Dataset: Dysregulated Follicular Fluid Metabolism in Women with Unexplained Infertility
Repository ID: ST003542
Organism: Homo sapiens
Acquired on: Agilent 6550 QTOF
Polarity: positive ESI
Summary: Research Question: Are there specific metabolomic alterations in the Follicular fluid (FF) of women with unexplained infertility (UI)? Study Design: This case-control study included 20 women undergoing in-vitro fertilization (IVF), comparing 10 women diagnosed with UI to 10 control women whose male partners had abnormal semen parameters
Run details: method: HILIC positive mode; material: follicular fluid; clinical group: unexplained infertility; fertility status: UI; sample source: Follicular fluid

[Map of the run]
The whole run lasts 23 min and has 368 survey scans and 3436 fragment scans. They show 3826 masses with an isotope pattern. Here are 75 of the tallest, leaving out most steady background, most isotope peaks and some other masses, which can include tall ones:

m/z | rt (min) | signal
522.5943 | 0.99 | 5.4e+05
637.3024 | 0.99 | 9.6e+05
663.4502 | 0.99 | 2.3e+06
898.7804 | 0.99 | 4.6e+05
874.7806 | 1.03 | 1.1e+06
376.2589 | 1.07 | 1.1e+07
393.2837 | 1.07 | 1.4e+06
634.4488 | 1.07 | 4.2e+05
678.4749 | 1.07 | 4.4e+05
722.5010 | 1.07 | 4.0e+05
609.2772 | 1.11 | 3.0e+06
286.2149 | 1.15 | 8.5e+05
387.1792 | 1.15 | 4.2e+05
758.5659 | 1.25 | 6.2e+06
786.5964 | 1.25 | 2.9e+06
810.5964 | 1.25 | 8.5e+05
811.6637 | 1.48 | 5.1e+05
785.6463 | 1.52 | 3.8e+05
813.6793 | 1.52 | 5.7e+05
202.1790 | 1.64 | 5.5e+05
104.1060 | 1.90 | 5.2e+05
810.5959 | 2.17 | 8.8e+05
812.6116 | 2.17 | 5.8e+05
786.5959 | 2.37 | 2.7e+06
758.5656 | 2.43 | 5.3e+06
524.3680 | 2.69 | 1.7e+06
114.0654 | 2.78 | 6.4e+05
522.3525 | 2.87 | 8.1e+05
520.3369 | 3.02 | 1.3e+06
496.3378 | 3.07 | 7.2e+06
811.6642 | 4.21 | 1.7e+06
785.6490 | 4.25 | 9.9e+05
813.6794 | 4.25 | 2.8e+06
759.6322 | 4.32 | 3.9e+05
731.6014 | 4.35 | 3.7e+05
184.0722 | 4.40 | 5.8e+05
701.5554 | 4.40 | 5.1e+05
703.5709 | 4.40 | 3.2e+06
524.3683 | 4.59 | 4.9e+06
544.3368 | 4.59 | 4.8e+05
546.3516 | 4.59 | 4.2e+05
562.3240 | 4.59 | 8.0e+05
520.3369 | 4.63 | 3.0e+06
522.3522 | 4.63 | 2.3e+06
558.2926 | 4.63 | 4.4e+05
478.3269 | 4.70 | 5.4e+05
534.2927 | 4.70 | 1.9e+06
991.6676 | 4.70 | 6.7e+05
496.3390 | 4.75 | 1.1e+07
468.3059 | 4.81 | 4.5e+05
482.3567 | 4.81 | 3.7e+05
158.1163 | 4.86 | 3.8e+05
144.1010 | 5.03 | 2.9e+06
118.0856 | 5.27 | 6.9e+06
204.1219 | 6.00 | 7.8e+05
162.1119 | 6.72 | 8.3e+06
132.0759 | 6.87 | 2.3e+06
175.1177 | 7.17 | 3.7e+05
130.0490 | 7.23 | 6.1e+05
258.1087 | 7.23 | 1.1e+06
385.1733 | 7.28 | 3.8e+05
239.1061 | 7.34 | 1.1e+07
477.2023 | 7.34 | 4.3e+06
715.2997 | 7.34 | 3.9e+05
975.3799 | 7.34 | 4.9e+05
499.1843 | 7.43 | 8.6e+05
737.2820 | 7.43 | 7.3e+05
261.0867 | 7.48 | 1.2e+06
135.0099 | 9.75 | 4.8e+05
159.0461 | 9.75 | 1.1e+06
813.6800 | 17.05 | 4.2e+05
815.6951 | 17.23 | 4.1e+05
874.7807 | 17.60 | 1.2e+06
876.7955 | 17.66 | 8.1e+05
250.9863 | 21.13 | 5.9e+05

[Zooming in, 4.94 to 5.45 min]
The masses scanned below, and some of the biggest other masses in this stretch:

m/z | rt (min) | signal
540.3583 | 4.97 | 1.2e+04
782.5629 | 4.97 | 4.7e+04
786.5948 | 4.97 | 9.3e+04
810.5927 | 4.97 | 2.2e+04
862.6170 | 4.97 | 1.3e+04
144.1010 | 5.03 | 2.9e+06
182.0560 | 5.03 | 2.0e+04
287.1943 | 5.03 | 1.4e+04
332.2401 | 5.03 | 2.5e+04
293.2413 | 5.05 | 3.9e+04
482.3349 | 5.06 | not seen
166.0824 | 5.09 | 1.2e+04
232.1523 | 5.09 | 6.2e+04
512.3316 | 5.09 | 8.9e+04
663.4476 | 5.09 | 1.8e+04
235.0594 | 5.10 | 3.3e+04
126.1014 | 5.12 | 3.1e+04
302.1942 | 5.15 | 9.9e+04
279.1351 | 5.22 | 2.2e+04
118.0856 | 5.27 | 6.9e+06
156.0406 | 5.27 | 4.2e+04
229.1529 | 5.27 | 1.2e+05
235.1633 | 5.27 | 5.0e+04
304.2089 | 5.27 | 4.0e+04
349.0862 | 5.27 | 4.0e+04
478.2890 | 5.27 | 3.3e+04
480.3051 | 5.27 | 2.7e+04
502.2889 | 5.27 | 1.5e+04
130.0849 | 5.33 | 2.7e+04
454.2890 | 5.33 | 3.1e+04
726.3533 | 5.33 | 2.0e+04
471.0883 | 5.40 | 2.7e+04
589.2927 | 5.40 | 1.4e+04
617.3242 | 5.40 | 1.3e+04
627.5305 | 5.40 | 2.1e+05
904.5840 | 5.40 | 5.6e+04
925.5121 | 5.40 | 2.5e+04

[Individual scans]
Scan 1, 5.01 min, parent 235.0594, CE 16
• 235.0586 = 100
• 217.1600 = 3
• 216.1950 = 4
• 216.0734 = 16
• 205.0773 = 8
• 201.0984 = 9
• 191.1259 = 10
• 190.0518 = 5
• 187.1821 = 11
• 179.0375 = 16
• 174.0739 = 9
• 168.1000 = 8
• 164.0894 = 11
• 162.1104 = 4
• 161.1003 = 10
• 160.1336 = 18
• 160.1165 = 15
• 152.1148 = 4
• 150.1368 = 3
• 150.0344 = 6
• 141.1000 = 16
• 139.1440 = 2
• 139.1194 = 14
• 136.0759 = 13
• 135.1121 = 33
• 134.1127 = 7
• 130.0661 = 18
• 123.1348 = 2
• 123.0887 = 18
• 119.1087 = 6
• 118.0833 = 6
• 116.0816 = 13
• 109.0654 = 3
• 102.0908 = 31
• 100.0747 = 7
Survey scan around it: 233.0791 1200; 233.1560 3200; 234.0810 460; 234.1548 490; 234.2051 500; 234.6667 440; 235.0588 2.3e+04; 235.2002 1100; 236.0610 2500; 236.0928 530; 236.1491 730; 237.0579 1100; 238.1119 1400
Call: Low-mass fragments fit 102.0908 C5H12NO+, 100.0747 C5H10NO+. No confident formula. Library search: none.

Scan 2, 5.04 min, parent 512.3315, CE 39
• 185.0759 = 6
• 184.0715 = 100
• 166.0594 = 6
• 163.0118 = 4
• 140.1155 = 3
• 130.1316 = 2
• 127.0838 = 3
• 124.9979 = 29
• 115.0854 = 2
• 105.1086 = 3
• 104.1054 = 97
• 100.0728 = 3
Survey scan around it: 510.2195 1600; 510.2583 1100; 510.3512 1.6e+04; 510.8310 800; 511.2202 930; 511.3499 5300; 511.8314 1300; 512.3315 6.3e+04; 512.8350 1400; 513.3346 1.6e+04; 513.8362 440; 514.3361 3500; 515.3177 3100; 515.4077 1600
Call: A weak lead: LPC 16:0;O, C24H50NO8P, [M+H]+.

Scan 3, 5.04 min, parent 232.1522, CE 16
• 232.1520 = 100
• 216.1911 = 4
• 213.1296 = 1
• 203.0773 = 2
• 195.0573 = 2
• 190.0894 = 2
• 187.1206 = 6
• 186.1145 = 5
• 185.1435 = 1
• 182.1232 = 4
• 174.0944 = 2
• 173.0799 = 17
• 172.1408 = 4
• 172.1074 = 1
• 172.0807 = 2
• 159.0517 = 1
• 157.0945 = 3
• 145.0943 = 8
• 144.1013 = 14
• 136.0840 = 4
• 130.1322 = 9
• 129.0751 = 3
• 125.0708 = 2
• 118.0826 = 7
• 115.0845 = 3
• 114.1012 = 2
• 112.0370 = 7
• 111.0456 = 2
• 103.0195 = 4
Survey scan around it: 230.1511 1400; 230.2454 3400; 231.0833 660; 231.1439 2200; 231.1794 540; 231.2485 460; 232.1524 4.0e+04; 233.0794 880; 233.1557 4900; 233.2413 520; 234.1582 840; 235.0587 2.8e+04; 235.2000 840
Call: Losses from the precursor: C3H9N to 173.0799. Ion formula probably C11H22NO4+.

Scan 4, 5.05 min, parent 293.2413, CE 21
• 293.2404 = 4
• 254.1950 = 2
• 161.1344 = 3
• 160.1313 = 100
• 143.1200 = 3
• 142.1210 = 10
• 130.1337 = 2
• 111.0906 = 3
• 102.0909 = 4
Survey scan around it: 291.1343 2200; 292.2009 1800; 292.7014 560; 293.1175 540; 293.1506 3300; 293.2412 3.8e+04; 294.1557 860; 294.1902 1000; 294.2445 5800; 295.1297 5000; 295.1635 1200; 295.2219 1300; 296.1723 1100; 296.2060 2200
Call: Tentatively Edetol, CC(O)CN(CCN(CC(C)O)CC(C)O)CC(C)O (C14H32N2O4, [M+H]+). Class: Organonitrogen compounds.
Candidates for C14H32N2O4 [M+H]+, with the chance of each: Edetol, CC(O)CN(CCN(CC(C)O)CC(C)O)CC(C)O, p=52%; something else, p=48%

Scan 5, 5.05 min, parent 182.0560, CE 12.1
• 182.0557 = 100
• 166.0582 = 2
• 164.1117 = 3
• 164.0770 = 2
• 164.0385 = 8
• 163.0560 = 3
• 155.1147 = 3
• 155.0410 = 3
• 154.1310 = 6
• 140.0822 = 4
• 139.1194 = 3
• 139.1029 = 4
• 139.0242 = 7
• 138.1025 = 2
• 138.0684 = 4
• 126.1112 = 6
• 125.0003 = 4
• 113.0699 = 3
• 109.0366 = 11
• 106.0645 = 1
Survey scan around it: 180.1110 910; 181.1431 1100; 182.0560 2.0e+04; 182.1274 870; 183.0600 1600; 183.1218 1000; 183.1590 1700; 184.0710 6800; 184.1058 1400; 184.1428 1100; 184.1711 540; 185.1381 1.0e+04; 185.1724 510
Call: Ion formula probably C7H13KNO2+. This ion alone may not settle the call.

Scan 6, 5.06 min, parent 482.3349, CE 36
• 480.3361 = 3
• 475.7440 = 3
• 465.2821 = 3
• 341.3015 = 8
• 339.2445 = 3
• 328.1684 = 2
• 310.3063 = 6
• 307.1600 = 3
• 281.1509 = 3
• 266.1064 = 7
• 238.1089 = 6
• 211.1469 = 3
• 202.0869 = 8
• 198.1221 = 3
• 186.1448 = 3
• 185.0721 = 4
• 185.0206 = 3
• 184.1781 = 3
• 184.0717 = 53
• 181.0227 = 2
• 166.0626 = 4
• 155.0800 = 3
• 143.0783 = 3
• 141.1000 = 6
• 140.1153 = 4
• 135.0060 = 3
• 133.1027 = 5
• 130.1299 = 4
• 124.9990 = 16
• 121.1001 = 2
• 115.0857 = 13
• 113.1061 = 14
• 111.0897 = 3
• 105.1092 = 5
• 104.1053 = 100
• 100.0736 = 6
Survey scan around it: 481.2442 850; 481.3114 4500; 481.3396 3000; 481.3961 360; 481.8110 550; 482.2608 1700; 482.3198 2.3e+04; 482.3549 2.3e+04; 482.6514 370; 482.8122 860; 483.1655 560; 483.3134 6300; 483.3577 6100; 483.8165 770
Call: Low-mass fragments fit 115.0857 C5H11N2O+, 113.1061 C6H13N2+. No confident formula. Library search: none.

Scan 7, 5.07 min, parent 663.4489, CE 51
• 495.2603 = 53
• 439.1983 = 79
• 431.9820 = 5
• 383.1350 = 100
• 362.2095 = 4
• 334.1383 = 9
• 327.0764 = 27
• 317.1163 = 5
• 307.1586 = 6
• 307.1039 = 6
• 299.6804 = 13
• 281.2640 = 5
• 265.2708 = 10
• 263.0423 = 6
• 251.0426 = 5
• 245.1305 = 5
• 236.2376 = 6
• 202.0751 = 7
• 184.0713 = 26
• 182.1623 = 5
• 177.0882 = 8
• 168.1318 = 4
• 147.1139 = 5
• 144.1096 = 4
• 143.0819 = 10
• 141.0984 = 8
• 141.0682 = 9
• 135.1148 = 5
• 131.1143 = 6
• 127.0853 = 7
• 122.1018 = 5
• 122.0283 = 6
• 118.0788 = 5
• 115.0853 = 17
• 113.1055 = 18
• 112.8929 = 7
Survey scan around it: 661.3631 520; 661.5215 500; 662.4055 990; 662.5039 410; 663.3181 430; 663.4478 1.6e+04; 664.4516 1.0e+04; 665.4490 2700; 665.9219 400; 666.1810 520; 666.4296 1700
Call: Composition C42H64O4P+; not identified further.

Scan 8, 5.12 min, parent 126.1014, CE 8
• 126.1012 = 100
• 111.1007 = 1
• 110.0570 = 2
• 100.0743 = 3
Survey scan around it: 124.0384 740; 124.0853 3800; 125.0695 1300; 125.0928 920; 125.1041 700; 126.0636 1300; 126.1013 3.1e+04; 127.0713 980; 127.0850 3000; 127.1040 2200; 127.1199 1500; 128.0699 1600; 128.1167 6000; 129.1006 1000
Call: Ion formula probably C6H12N3+.

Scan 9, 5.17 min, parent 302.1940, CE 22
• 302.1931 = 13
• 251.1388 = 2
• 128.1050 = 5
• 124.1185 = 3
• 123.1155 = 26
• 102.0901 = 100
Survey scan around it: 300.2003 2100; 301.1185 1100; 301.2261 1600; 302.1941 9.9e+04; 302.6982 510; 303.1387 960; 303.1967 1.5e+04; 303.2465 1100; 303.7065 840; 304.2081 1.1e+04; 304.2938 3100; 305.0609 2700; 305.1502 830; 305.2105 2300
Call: Tentatively CC1(C)CC(OC(=O)CCC(=O)O)CC(C)(C)N1CCO or a related isomer (C15H27NO5, [M+H]+).
Candidates for C15H27NO5 [M+H]+, with the chance of each: CC1(C)CC(OC(=O)CCC(=O)O)CC(C)(C)N1CCO, p=38%; CC1(C)CC(O)CC(C)(C)N1CCOC(=O)CCC(=O)O, p=5%; CCON1C(C)(C)CC(OC(=O)CCC(=O)O)CC1(C)C, p=4%; CC(O)N1C(C)(C)CC(OC(=O)CCC(=O)O)CC1(C)C, p=3%; something else, p=50%

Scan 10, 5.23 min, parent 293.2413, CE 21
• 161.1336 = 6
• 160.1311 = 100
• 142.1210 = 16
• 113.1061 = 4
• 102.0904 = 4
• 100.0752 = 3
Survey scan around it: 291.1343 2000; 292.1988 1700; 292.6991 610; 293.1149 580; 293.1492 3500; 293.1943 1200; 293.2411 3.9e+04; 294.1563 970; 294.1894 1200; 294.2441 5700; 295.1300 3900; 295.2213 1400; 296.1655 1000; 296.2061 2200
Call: Tentatively Edetol, CC(O)CN(CCN(CC(C)O)CC(C)O)CC(C)O (C14H32N2O4, [M+H]+). Class: Organonitrogen compounds.
Candidates for C14H32N2O4 [M+H]+, with the chance of each: Edetol, CC(O)CN(CCN(CC(C)O)CC(C)O)CC(C)O, p=52%; something else, p=48%

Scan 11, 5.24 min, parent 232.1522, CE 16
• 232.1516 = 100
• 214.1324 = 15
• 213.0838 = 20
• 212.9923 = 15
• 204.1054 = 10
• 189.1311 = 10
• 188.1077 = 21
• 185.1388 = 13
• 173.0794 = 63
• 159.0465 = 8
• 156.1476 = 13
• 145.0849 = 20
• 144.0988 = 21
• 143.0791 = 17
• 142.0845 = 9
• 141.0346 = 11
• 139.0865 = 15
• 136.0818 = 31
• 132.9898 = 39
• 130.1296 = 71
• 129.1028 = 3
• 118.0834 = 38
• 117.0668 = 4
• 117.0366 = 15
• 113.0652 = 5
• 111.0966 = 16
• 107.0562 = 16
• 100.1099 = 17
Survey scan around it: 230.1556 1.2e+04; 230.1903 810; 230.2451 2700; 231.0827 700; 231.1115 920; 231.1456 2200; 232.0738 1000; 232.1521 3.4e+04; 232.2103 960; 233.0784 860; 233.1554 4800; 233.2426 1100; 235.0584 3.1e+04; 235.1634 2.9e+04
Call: Losses from the precursor: C3H9N to 173.0794, C5H8O4 to 100.1099. Ion formula probably C11H22NO4+. This scan alone may not settle the call. Some main peaks are unassigned, so the spectrum may be mixed.

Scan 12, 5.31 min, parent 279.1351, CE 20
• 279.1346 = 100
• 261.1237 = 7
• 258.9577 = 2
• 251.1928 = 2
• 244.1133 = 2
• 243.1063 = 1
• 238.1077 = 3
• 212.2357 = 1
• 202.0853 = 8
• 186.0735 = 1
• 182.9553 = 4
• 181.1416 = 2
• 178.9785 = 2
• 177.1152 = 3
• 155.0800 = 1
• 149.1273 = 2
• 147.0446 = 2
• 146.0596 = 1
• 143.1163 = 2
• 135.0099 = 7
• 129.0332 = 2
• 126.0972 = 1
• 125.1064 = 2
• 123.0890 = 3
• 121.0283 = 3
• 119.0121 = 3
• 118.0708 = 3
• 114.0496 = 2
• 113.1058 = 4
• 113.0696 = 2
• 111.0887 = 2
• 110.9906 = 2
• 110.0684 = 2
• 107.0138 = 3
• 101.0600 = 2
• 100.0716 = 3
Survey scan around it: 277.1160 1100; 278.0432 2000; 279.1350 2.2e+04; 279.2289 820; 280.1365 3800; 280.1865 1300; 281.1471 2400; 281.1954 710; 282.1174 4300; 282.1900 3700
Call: Losses from the precursor: H2O to 261.1237. Low-mass fragments fit 149.1273 C6H17N2O2+, 143.1163 C7H15N2O+, 125.1064 C7H13N2+, 113.1058 C6H13N2+, 113.0696 C5H9N2O+. No confident formula. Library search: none.

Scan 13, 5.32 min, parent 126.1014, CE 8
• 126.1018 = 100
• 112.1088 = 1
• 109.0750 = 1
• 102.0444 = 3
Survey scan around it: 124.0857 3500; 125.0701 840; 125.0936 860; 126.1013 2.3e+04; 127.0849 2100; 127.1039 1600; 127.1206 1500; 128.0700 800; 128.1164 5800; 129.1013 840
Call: Losses from the precursor: NH3 to 109.0750. Ion formula probably C6H12N3+.

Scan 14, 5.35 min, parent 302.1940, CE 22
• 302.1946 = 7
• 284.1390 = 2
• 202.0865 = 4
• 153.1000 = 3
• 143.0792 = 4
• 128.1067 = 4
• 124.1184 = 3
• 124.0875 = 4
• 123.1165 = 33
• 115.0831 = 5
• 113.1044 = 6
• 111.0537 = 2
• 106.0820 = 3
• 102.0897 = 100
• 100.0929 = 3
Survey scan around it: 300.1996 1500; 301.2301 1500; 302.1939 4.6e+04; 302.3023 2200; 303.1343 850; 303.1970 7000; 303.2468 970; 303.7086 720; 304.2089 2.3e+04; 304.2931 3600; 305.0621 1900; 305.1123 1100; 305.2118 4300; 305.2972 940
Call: Tentatively CC1(C)CC(OC(=O)CCC(=O)O)CC(C)(C)N1CCO (C15H27NO5, [M+H]+). This scan alone may not settle the call.
Candidates for C15H27NO5 [M+H]+, with the chance of each: CC1(C)CC(OC(=O)CCC(=O)O)CC(C)(C)N1CCO, p=60%; CC1(C)CC(O)CC(C)(C)N1CCOC(=O)CCC(=O)O, p=4%; CCON1C(C)(C)CC(OC(=O)CCC(=O)O)CC1(C)C, p=3%; CC(O)N1C(C)(C)CC(OC(=O)CCC(=O)O)CC1(C)C, p=3%; something else, p=30%

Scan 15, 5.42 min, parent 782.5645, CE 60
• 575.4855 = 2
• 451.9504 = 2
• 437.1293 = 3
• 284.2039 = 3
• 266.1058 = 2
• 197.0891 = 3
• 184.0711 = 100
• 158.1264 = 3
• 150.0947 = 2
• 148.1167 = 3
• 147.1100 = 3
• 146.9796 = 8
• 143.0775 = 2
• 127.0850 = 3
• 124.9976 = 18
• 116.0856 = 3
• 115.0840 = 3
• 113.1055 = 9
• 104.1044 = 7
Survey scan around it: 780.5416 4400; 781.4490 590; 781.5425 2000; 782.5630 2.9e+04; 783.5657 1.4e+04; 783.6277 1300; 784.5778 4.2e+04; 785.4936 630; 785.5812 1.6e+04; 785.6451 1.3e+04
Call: Ion C44H81NO8P+, likely [M+H]+ of C44H80NO8P; structure open. Class: Glycerophospholipids.

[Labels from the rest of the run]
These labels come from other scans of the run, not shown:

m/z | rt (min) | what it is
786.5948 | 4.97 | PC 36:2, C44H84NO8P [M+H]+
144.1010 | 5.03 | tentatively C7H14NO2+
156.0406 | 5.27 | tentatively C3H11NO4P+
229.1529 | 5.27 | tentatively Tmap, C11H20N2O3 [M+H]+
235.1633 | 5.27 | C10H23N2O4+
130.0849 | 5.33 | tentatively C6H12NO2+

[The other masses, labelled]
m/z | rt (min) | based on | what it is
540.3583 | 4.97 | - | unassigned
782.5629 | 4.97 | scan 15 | probably C44H80NO8P [M+H]+
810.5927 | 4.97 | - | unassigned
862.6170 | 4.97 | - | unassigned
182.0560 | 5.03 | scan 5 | tentatively C7H13KNO2+
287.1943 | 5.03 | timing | probably [2M+H]+ of the molecule that gives 144.1010 (tentatively C7H13NO2)
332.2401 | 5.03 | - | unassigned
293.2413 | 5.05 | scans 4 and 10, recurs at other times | tentatively Edetol, C14H32N2O4 [M+H]+, usually a lab contaminant (perhaps background, or a peak's tail)
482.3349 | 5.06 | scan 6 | unassigned
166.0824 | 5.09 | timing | probably [M+Na]+ of the molecule that gives 144.1010 (tentatively C7H13NO2)
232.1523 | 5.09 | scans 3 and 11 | tentatively C11H22NO4+
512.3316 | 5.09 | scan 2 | tentatively LPC 16:0;O, C24H50NO8P [M+H]+
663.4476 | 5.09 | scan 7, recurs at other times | probably C42H64O4P+ (perhaps background, or a peak's tail)
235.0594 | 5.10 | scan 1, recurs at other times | unassigned (perhaps background, or a peak's tail)
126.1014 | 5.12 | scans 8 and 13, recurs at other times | tentatively C6H12N3+ (perhaps background, or a peak's tail)
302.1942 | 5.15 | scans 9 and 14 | tentatively CC1(C)CC(OC(=O)CCC(=O)O)CC(C)(C)N1CCO or an isomer, C15H27NO5 [M+H]+, usually a lab contaminant
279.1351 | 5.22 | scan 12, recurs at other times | unassigned (perhaps background, or a peak's tail)
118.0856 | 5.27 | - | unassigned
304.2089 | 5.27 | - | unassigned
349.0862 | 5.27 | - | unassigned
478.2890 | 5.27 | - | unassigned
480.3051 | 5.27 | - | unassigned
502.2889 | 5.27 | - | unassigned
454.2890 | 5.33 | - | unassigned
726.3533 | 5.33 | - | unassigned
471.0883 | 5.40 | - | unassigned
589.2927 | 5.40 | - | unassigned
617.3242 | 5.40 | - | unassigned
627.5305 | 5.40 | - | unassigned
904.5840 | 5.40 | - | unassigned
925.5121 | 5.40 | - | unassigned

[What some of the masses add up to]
- At 5.03 min, 3 masses probably come from one molecule, C7H13NO2: 144.1010 [M+H]+, 166.0824 [M+Na]+ and 287.1943 [2M+H]+.